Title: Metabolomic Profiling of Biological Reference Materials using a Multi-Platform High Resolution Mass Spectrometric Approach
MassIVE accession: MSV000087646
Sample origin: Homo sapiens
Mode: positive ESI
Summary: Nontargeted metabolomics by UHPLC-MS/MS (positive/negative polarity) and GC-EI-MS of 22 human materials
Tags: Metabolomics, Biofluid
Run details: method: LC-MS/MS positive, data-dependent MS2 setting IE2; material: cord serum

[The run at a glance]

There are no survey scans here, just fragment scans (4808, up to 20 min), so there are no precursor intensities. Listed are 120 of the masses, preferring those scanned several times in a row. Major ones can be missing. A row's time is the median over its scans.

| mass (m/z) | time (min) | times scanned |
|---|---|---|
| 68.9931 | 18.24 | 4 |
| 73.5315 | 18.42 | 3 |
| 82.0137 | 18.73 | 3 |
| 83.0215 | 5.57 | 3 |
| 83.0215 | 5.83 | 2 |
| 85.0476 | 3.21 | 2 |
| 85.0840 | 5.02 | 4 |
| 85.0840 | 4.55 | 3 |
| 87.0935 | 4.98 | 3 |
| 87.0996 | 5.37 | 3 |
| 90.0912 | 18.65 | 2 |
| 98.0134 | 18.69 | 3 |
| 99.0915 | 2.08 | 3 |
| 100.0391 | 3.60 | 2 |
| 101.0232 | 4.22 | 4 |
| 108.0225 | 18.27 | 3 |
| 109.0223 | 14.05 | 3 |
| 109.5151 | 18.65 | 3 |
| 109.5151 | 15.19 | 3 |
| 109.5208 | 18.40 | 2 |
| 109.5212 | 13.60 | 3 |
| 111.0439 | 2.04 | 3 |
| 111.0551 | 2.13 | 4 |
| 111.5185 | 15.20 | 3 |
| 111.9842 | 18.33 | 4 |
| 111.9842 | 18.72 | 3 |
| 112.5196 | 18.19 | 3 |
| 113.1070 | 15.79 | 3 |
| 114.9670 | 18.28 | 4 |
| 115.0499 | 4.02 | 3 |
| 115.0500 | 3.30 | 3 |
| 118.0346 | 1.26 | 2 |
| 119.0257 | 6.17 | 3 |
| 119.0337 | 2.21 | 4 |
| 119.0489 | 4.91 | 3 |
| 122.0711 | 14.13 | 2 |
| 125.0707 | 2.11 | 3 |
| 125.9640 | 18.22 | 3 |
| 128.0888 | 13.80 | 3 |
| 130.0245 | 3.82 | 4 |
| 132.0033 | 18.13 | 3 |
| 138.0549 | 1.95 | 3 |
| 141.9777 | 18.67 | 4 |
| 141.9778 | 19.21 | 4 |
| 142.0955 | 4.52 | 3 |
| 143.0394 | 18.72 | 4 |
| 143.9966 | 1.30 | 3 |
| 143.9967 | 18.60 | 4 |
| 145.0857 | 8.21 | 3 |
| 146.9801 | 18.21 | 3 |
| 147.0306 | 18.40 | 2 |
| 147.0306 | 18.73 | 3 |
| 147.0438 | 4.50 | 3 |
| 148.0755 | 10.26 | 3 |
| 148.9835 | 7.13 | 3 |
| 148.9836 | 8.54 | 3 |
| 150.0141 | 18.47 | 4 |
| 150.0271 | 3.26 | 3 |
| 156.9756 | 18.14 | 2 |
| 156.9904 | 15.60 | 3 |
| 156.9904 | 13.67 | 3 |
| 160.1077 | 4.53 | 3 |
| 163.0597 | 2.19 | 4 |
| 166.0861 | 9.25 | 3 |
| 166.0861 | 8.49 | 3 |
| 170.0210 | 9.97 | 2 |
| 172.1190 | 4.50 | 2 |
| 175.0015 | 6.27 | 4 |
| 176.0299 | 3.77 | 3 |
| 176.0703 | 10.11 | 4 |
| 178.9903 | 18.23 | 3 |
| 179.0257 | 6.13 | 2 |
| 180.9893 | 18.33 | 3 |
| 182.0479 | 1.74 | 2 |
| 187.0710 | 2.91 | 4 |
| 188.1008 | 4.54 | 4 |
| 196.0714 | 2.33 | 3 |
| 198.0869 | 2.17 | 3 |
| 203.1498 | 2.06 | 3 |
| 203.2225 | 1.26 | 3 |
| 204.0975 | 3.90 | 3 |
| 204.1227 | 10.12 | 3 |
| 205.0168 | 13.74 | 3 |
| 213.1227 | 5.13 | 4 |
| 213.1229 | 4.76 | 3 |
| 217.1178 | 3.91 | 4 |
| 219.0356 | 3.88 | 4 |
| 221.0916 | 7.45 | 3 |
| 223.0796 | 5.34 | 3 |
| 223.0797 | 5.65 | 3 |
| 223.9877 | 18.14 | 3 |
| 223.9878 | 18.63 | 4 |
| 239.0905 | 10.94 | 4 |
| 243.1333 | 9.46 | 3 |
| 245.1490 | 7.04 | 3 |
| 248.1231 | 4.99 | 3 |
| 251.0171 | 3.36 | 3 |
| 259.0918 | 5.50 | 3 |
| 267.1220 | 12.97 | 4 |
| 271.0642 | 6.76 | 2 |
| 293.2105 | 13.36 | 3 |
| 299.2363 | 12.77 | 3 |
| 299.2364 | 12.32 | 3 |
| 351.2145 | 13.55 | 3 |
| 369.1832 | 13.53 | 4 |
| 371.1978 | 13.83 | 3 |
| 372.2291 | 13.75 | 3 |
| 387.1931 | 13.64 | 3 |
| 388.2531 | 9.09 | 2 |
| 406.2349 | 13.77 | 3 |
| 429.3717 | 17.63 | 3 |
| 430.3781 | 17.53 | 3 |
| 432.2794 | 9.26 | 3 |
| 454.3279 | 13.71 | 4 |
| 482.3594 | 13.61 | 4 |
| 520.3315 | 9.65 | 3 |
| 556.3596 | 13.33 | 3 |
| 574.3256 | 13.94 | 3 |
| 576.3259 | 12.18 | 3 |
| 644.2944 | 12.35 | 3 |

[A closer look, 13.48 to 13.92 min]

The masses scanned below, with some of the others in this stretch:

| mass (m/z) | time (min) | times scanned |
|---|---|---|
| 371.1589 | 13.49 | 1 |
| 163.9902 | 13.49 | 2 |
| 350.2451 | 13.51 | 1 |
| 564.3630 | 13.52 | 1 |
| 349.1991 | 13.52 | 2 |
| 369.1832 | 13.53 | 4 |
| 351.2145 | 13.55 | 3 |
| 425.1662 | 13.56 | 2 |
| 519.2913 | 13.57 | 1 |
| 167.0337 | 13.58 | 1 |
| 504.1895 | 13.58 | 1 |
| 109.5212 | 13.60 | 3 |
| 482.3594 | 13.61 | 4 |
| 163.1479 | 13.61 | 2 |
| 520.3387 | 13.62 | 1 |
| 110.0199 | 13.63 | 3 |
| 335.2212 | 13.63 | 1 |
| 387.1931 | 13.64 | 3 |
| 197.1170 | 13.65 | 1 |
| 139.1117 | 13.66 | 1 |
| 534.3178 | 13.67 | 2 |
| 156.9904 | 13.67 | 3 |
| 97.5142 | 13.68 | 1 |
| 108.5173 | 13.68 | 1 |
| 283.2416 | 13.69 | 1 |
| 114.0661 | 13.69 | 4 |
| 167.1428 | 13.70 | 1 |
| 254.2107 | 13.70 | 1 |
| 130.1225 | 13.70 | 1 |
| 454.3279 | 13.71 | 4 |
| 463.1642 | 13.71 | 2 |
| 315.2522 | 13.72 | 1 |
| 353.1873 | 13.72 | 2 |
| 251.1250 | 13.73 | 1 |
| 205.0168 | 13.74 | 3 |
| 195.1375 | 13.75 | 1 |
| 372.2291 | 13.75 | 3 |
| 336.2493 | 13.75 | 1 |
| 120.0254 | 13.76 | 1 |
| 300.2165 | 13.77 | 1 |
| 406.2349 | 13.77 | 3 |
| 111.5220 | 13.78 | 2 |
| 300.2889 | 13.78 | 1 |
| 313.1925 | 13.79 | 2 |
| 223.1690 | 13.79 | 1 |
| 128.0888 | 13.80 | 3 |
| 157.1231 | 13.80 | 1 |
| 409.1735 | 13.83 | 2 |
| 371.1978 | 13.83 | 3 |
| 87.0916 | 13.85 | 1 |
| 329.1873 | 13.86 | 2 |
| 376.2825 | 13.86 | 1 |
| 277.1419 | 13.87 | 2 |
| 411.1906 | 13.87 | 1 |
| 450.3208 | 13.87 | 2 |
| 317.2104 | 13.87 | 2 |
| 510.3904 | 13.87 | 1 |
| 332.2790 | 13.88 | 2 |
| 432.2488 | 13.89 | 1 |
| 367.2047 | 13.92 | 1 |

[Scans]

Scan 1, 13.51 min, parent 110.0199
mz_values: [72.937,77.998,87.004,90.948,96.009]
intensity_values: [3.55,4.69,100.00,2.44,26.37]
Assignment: Reads as inorganic or metal-containing ion.

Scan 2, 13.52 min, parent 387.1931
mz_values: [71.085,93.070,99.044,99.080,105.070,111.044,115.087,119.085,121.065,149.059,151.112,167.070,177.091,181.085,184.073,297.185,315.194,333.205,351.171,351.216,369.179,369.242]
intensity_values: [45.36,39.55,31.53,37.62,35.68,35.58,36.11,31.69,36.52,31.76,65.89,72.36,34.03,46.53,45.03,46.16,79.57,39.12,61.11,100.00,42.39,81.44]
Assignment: Neutral losses: HCl to 351.216. By mass alone: 151.112 C10H15O+, 121.065 C8H9O+, 119.085 C9H11+, 115.087 C5H11N2O+, 111.044 C6H7O2+, 105.070 C8H9+, 99.080 C6H11O+, 99.044 C5H7O2+, 93.070 C7H9+, 71.085 C5H11+. No confident formula. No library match.

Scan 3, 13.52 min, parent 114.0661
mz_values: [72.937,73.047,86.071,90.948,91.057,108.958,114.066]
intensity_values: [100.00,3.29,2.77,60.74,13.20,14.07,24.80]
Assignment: Ion formula probably C4H8N3O+. This spectrum alone may not be enough to confirm it. Some main peaks are unassigned, so the spectrum may be mixed.

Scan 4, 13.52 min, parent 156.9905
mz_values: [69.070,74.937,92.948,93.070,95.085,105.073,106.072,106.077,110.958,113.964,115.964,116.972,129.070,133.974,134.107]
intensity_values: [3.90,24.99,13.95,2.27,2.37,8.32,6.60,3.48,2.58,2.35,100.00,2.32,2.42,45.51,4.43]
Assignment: Reads as inorganic or metal-containing ion.

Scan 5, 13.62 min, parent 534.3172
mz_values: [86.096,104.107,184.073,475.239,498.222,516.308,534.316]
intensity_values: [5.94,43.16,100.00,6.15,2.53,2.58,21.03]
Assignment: Likely the lipid PC 18:2 (C26H48NO8P, [M+H]+).
Peak assignments:
86.096 C5H12N+
104.107 C5H14NO+
184.073 C5H15NO4P+
534.316 C26H49NO8P+ precursor

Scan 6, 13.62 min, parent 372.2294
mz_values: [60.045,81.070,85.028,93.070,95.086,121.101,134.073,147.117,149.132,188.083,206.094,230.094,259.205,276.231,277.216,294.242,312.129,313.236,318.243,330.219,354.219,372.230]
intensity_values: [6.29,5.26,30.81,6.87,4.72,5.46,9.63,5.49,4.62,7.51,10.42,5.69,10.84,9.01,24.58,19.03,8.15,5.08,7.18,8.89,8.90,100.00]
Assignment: Neutral losses: H2O to 354.219, C2H2O to 330.219. By mass alone: 149.132 C11H17+, 147.117 C11H15+, 121.101 C9H13+, 95.086 C7H11+, 93.070 C7H9+, 85.028 C4H5O2+, 81.070 C6H9+, 60.045 C2H6NO+. Ranked ion formulas (unconfirmed): C19H35NO4P+ 0.42. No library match.

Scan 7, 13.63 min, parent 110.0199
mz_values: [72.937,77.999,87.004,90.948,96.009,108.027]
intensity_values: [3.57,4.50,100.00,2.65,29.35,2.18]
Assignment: Reads as inorganic or metal-containing ion.

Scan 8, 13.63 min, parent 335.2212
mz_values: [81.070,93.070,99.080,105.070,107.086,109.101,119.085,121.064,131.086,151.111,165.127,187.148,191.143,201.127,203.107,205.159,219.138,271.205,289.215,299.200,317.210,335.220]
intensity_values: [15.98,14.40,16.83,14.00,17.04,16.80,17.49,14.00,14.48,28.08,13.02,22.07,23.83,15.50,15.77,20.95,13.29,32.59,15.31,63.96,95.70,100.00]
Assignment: Composition C20H31O4+; not identified further.
Peak assignments:
81.070 C6H9+
93.070 C7H9+
99.080 C6H11O+
105.070 C8H9+
107.086 C8H11+
109.101 C8H13+
119.085 C9H11+
121.064 C8H9O+
131.086 C10H11+
151.111 C10H15O+
165.127 C11H17O+
187.148 C14H19+
191.143 C13H19O+
201.127 C14H17O+
203.107 C13H15O2+
205.159 C14H21O+
219.138 C14H19O2+
271.205 C19H27O+
289.215 C19H29O2+
299.200 C20H27O2+
317.210 C20H29O3+
335.220 C20H31O4+ precursor

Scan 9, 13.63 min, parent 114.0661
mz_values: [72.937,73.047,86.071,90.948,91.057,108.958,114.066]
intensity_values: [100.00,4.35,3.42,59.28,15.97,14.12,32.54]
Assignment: Ion formula probably C4H8N3O+. This spectrum alone may not be enough to confirm it. Some main peaks are unassigned, so the spectrum may be mixed.

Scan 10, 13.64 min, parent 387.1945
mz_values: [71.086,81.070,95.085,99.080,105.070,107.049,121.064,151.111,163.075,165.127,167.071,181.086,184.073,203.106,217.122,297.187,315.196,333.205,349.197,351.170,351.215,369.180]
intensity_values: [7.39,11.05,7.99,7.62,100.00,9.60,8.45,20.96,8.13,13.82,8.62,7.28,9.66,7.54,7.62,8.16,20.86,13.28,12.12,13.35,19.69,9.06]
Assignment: Ion formula probably C26H27O3+.
Peak assignments:
71.086 C5H11+
81.070 C6H9+
95.085 C7H11+
99.080 C6H11O+
105.070 C8H9+
107.049 C7H7O+
121.064 C8H9O+
151.111 C10H15O+
163.075 C10H11O2+
165.127 C11H17O+
181.086 C10H13O3+
203.106 C13H15O2+
217.122 C14H17O2+

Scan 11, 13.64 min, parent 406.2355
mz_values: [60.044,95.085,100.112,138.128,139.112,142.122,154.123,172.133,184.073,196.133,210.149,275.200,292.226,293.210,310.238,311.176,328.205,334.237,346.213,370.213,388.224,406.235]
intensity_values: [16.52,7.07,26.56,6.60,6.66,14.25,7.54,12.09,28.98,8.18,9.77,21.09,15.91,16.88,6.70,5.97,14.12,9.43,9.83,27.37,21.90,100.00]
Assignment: By mass alone: 172.133 C9H18NO2+, 154.123 C9H16NO+, 142.122 C8H16NO+, 139.112 C9H15O+, 138.128 C9H16N+, 100.112 C6H14N+, 95.085 C7H11+, 60.044 C2H6NO+. Ranked ion formulas (unconfirmed): C19H37NO6P+ 0.35. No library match.

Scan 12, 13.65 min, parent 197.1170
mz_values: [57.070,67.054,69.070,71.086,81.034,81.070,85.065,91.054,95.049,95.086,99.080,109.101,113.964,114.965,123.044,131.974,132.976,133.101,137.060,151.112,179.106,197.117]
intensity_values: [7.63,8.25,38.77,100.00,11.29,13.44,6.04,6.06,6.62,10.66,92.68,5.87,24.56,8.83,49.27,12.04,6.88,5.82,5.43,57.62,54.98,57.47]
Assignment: C11H17O3+; most likely C11H16O3 as [M+H]+. No structure assigned.
Peak assignments:
57.070 C4H9+
67.054 C5H7+
69.070 C5H9+
71.086 C5H11+
81.034 C5H5O+
81.070 C6H9+
85.065 C5H9O+
91.054 C7H7+
95.049 C6H7O+
95.086 C7H11+
99.080 C6H11O+
109.101 C8H13+
123.044 C7H7O2+
133.101 C10H13+
137.060 C8H9O2+
151.112 C10H15O+
179.106 C11H15O2+
197.117 C11H17O3+ precursor

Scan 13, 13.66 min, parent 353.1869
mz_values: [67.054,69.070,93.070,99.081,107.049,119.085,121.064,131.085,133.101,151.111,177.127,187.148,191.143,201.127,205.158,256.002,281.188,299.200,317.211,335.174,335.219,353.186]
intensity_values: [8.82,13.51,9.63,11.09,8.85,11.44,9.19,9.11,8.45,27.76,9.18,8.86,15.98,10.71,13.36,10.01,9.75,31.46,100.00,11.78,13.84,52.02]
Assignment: Ion formula probably C20H30ClO3+.
Peak assignments:
67.054 C5H7+
69.070 C5H9+
93.070 C7H9+
99.081 C6H11O+
107.049 C7H7O+
119.085 C9H11+
121.064 C8H9O+
131.085 C10H11+
133.101 C10H13+
151.111 C10H15O+
177.127 C12H17O+
187.148 C14H19+
191.143 C13H19O+
201.127 C14H17O+
205.158 C14H21O+
299.200 C20H27O2+
317.211 C20H29O3+
353.186 C20H30ClO3+ precursor

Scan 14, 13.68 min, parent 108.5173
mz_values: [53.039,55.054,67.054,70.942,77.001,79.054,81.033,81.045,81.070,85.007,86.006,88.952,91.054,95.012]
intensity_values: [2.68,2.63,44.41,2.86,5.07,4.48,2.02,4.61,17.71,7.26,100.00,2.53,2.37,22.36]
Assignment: No confident formula. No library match.

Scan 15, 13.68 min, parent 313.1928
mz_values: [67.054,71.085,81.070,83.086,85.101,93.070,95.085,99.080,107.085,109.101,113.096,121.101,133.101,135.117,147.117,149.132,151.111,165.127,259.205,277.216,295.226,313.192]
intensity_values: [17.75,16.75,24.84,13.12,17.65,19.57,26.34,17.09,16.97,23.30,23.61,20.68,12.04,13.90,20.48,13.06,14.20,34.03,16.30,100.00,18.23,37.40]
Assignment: Neutral losses: HCl to 277.216. By mass alone: 165.127 C11H17O+, 151.111 C10H15O+, 149.132 C11H17+, 147.117 C11H15+, 135.117 C10H15+, 133.101 C10H13+, 121.101 C9H13+, 113.096 C7H13O+, 109.101 C8H13+, 107.085 C8H11+, 99.080 C6H11O+, 95.085 C7H11+, 93.070 C7H9+, 85.101 C6H13+, 83.086 C6H11+, 81.070 C6H9+, 71.085 C5H11+, 67.054 C5H7+. No confident formula. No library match.

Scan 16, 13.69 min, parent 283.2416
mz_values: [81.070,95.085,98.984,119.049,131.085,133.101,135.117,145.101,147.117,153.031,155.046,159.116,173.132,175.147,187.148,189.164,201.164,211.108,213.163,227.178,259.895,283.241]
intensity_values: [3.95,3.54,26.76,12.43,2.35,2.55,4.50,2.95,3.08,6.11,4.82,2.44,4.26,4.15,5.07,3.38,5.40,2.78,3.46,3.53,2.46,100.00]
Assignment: Composition C21H31+; not identified further. This ion alone may not settle the call.

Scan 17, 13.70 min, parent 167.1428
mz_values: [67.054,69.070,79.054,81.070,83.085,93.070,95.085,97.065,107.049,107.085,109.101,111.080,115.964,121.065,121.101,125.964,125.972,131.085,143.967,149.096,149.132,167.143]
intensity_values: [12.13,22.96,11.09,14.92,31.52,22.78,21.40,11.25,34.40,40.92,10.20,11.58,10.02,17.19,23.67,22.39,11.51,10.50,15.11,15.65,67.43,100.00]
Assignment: Composition C11H19O+; not identified further.
Peak assignments:
67.054 C5H7+
69.070 C5H9+
79.054 C6H7+
81.070 C6H9+
83.085 C6H11+
93.070 C7H9+
95.085 C7H11+
97.065 C6H9O+
107.085 C8H11+
109.101 C8H13+
111.080 C7H11O+
121.101 C9H13+
149.132 C11H17+
167.143 C11H19O+ precursor

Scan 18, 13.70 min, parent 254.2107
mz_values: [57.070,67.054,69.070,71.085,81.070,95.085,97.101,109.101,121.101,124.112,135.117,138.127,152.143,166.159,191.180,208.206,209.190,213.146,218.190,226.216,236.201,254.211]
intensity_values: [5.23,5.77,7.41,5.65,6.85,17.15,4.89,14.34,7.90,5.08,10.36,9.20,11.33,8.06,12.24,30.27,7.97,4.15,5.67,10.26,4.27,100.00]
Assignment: Composition C15H28NO2+; not identified further.
Peak assignments:
57.070 C4H9+
67.054 C5H7+
69.070 C5H9+
71.085 C5H11+
81.070 C6H9+
95.085 C7H11+
97.101 C7H13+
109.101 C8H13+
121.101 C9H13+
124.112 C8H14N+
135.117 C10H15+
138.127 C9H16N+
152.143 C10H18N+
166.159 C11H20N+
191.180 C14H23+
208.206 C14H26N+
209.190 C14H25O+
218.190 C15H24N+
226.216 C14H28NO+
236.201 C15H26NO+
254.211 C15H28NO2+ precursor

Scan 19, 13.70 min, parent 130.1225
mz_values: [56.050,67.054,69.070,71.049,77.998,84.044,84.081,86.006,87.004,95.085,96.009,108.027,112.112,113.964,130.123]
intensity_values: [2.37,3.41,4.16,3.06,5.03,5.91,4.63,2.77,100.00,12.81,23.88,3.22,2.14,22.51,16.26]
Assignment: Composition C7H16NO+; not identified further. Some main peaks are unassigned, so the spectrum may be mixed.

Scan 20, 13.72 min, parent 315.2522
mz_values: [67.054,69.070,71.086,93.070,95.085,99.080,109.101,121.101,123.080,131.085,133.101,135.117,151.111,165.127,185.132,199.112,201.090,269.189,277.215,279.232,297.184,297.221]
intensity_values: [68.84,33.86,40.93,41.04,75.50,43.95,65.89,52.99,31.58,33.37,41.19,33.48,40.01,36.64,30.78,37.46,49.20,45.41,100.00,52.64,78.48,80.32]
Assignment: Composition C18H35O4+; not identified further.
Peak assignments:
67.054 C5H7+
69.070 C5H9+
71.086 C5H11+
93.070 C7H9+
95.085 C7H11+
99.080 C6H11O+
109.101 C8H13+
121.101 C9H13+
123.080 C8H11O+
131.085 C10H11+
133.101 C10H13+
135.117 C10H15+
151.111 C10H15O+
165.127 C11H17O+
279.232 C18H31O2+

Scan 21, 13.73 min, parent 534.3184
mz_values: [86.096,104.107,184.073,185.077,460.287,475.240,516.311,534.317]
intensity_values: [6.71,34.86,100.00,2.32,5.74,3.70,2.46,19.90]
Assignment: Likely the lipid PC 18:2 (C26H48NO8P, [M+H]+).
Peak assignments:
86.096 C5H12N+
104.107 C5H14NO+
184.073 C5H15NO4P+
534.317 C26H49NO8P+ precursor

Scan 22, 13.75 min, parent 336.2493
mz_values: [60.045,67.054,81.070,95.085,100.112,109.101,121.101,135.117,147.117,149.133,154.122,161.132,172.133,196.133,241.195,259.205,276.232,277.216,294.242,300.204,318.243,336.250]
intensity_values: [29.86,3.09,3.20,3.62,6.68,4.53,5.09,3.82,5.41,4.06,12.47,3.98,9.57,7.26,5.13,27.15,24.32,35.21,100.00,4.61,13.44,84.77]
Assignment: By mass alone: 172.133 C9H18NO2+, 154.122 C9H16NO+, 121.101 C9H13+, 100.112 C6H14N+, 60.045 C2H6NO+. No confident formula. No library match.

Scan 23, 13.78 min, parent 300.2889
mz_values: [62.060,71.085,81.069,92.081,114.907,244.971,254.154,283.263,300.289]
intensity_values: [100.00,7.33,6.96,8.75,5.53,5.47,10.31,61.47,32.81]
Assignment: NAE 16:0, C18H37NO2, [M+H]+; N-acylethanolamine by its class-specific fragments.
Peak assignments:
62.060 C2H8NO+
71.085 C5H11+
81.069 C6H9+
283.263 C18H35O2+
300.289 C18H38NO2+ precursor

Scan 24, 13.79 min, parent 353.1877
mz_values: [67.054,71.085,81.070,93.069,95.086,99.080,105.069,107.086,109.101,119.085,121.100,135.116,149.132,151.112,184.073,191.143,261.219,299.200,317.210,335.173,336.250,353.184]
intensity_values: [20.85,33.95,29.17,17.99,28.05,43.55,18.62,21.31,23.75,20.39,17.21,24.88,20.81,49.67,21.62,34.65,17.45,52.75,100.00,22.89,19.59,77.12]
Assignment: By mass alone: 151.112 C10H15O+, 149.132 C11H17+, 135.116 C10H15+, 121.100 C9H13+, 119.085 C9H11+, 109.101 C8H13+, 107.086 C8H11+, 105.069 C8H9+, 99.080 C6H11O+, 95.086 C7H11+, 93.069 C7H9+, 81.070 C6H9+, 71.085 C5H11+, 67.054 C5H7+. No confident formula. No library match.

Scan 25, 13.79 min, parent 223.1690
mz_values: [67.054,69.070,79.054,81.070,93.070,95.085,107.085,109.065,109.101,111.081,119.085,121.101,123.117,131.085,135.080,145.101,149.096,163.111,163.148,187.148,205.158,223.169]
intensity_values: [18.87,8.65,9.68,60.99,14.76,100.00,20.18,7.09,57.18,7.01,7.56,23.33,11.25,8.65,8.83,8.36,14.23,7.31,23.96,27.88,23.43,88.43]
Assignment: Composition C14H23O2+; not identified further.
Peak assignments:
67.054 C5H7+
69.070 C5H9+
79.054 C6H7+
81.070 C6H9+
93.070 C7H9+
95.085 C7H11+
107.085 C8H11+
109.065 C7H9O+
109.101 C8H13+
111.081 C7H11O+
119.085 C9H11+
121.101 C9H13+
123.117 C9H15+
135.080 C9H11O+
145.101 C11H13+
149.096 C10H13O+
163.111 C11H15O+
163.148 C12H19+
187.148 C14H19+
205.158 C14H21O+
223.169 C14H23O2+ precursor

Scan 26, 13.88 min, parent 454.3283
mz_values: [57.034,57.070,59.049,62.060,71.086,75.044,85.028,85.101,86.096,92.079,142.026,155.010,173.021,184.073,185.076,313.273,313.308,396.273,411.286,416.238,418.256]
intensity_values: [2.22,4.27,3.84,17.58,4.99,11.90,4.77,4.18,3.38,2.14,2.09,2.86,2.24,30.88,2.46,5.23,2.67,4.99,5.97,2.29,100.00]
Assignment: C22H49NO6P+; most likely C22H48NO6P as [M+H]+. No structure assigned. Some main peaks are unassigned, so the spectrum may be mixed.

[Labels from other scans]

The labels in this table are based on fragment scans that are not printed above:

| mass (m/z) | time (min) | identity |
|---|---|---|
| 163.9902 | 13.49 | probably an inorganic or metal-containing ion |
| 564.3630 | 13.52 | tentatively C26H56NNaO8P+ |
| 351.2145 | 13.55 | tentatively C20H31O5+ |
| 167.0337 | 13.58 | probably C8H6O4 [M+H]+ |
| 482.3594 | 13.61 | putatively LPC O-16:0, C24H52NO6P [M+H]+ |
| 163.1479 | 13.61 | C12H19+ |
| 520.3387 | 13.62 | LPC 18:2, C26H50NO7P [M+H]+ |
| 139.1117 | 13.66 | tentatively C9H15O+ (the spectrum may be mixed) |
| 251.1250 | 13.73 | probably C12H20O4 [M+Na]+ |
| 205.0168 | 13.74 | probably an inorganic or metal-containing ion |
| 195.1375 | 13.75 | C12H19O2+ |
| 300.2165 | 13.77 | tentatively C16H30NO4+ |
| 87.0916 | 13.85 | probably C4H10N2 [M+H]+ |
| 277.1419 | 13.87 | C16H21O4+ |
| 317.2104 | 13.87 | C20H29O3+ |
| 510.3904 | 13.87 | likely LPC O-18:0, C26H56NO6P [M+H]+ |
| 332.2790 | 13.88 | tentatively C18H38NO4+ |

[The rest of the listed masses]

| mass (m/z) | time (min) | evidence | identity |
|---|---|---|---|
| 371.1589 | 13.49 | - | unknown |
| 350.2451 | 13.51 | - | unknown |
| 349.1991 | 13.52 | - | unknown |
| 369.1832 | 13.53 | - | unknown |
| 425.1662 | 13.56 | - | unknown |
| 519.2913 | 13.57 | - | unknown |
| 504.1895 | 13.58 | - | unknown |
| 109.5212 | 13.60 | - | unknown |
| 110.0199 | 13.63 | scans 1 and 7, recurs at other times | probably an inorganic or metal-containing ion (perhaps background, or a peak's tail) |
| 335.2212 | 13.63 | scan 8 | C20H31O4+ |
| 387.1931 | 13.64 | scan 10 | tentatively C26H27O3+ |
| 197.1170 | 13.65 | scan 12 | probably C11H16O3 [M+H]+ |
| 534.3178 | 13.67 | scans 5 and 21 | likely PC 18:2, C26H48NO8P [M+H]+ |
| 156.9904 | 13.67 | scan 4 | probably an inorganic or metal-containing ion |
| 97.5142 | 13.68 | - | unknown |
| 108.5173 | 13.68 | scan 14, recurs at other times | unknown (perhaps background, or a peak's tail) |
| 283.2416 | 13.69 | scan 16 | probably C21H31+ |
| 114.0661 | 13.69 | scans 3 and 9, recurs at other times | tentatively C4H8N3O+ (the spectrum may be mixed) (perhaps background, or a peak's tail) |
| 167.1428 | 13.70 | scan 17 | C11H19O+ |
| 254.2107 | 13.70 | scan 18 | C15H28NO2+ |
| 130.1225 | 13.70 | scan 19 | probably C7H16NO+ (the spectrum may be mixed) |
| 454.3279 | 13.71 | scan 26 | probably C22H48NO6P [M+H]+ (the spectrum may be mixed) |
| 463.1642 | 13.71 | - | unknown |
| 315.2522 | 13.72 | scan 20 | C18H35O4+ |
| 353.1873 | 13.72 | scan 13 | tentatively C20H30ClO3+ |
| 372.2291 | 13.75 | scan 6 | unknown |
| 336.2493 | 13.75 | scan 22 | unknown |
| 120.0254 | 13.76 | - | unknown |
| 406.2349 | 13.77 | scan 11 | unknown |
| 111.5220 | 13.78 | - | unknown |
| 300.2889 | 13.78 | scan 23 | NAE 16:0, C18H37NO2 [M+H]+ |
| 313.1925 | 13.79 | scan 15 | unknown |
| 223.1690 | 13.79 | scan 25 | C14H23O2+ |
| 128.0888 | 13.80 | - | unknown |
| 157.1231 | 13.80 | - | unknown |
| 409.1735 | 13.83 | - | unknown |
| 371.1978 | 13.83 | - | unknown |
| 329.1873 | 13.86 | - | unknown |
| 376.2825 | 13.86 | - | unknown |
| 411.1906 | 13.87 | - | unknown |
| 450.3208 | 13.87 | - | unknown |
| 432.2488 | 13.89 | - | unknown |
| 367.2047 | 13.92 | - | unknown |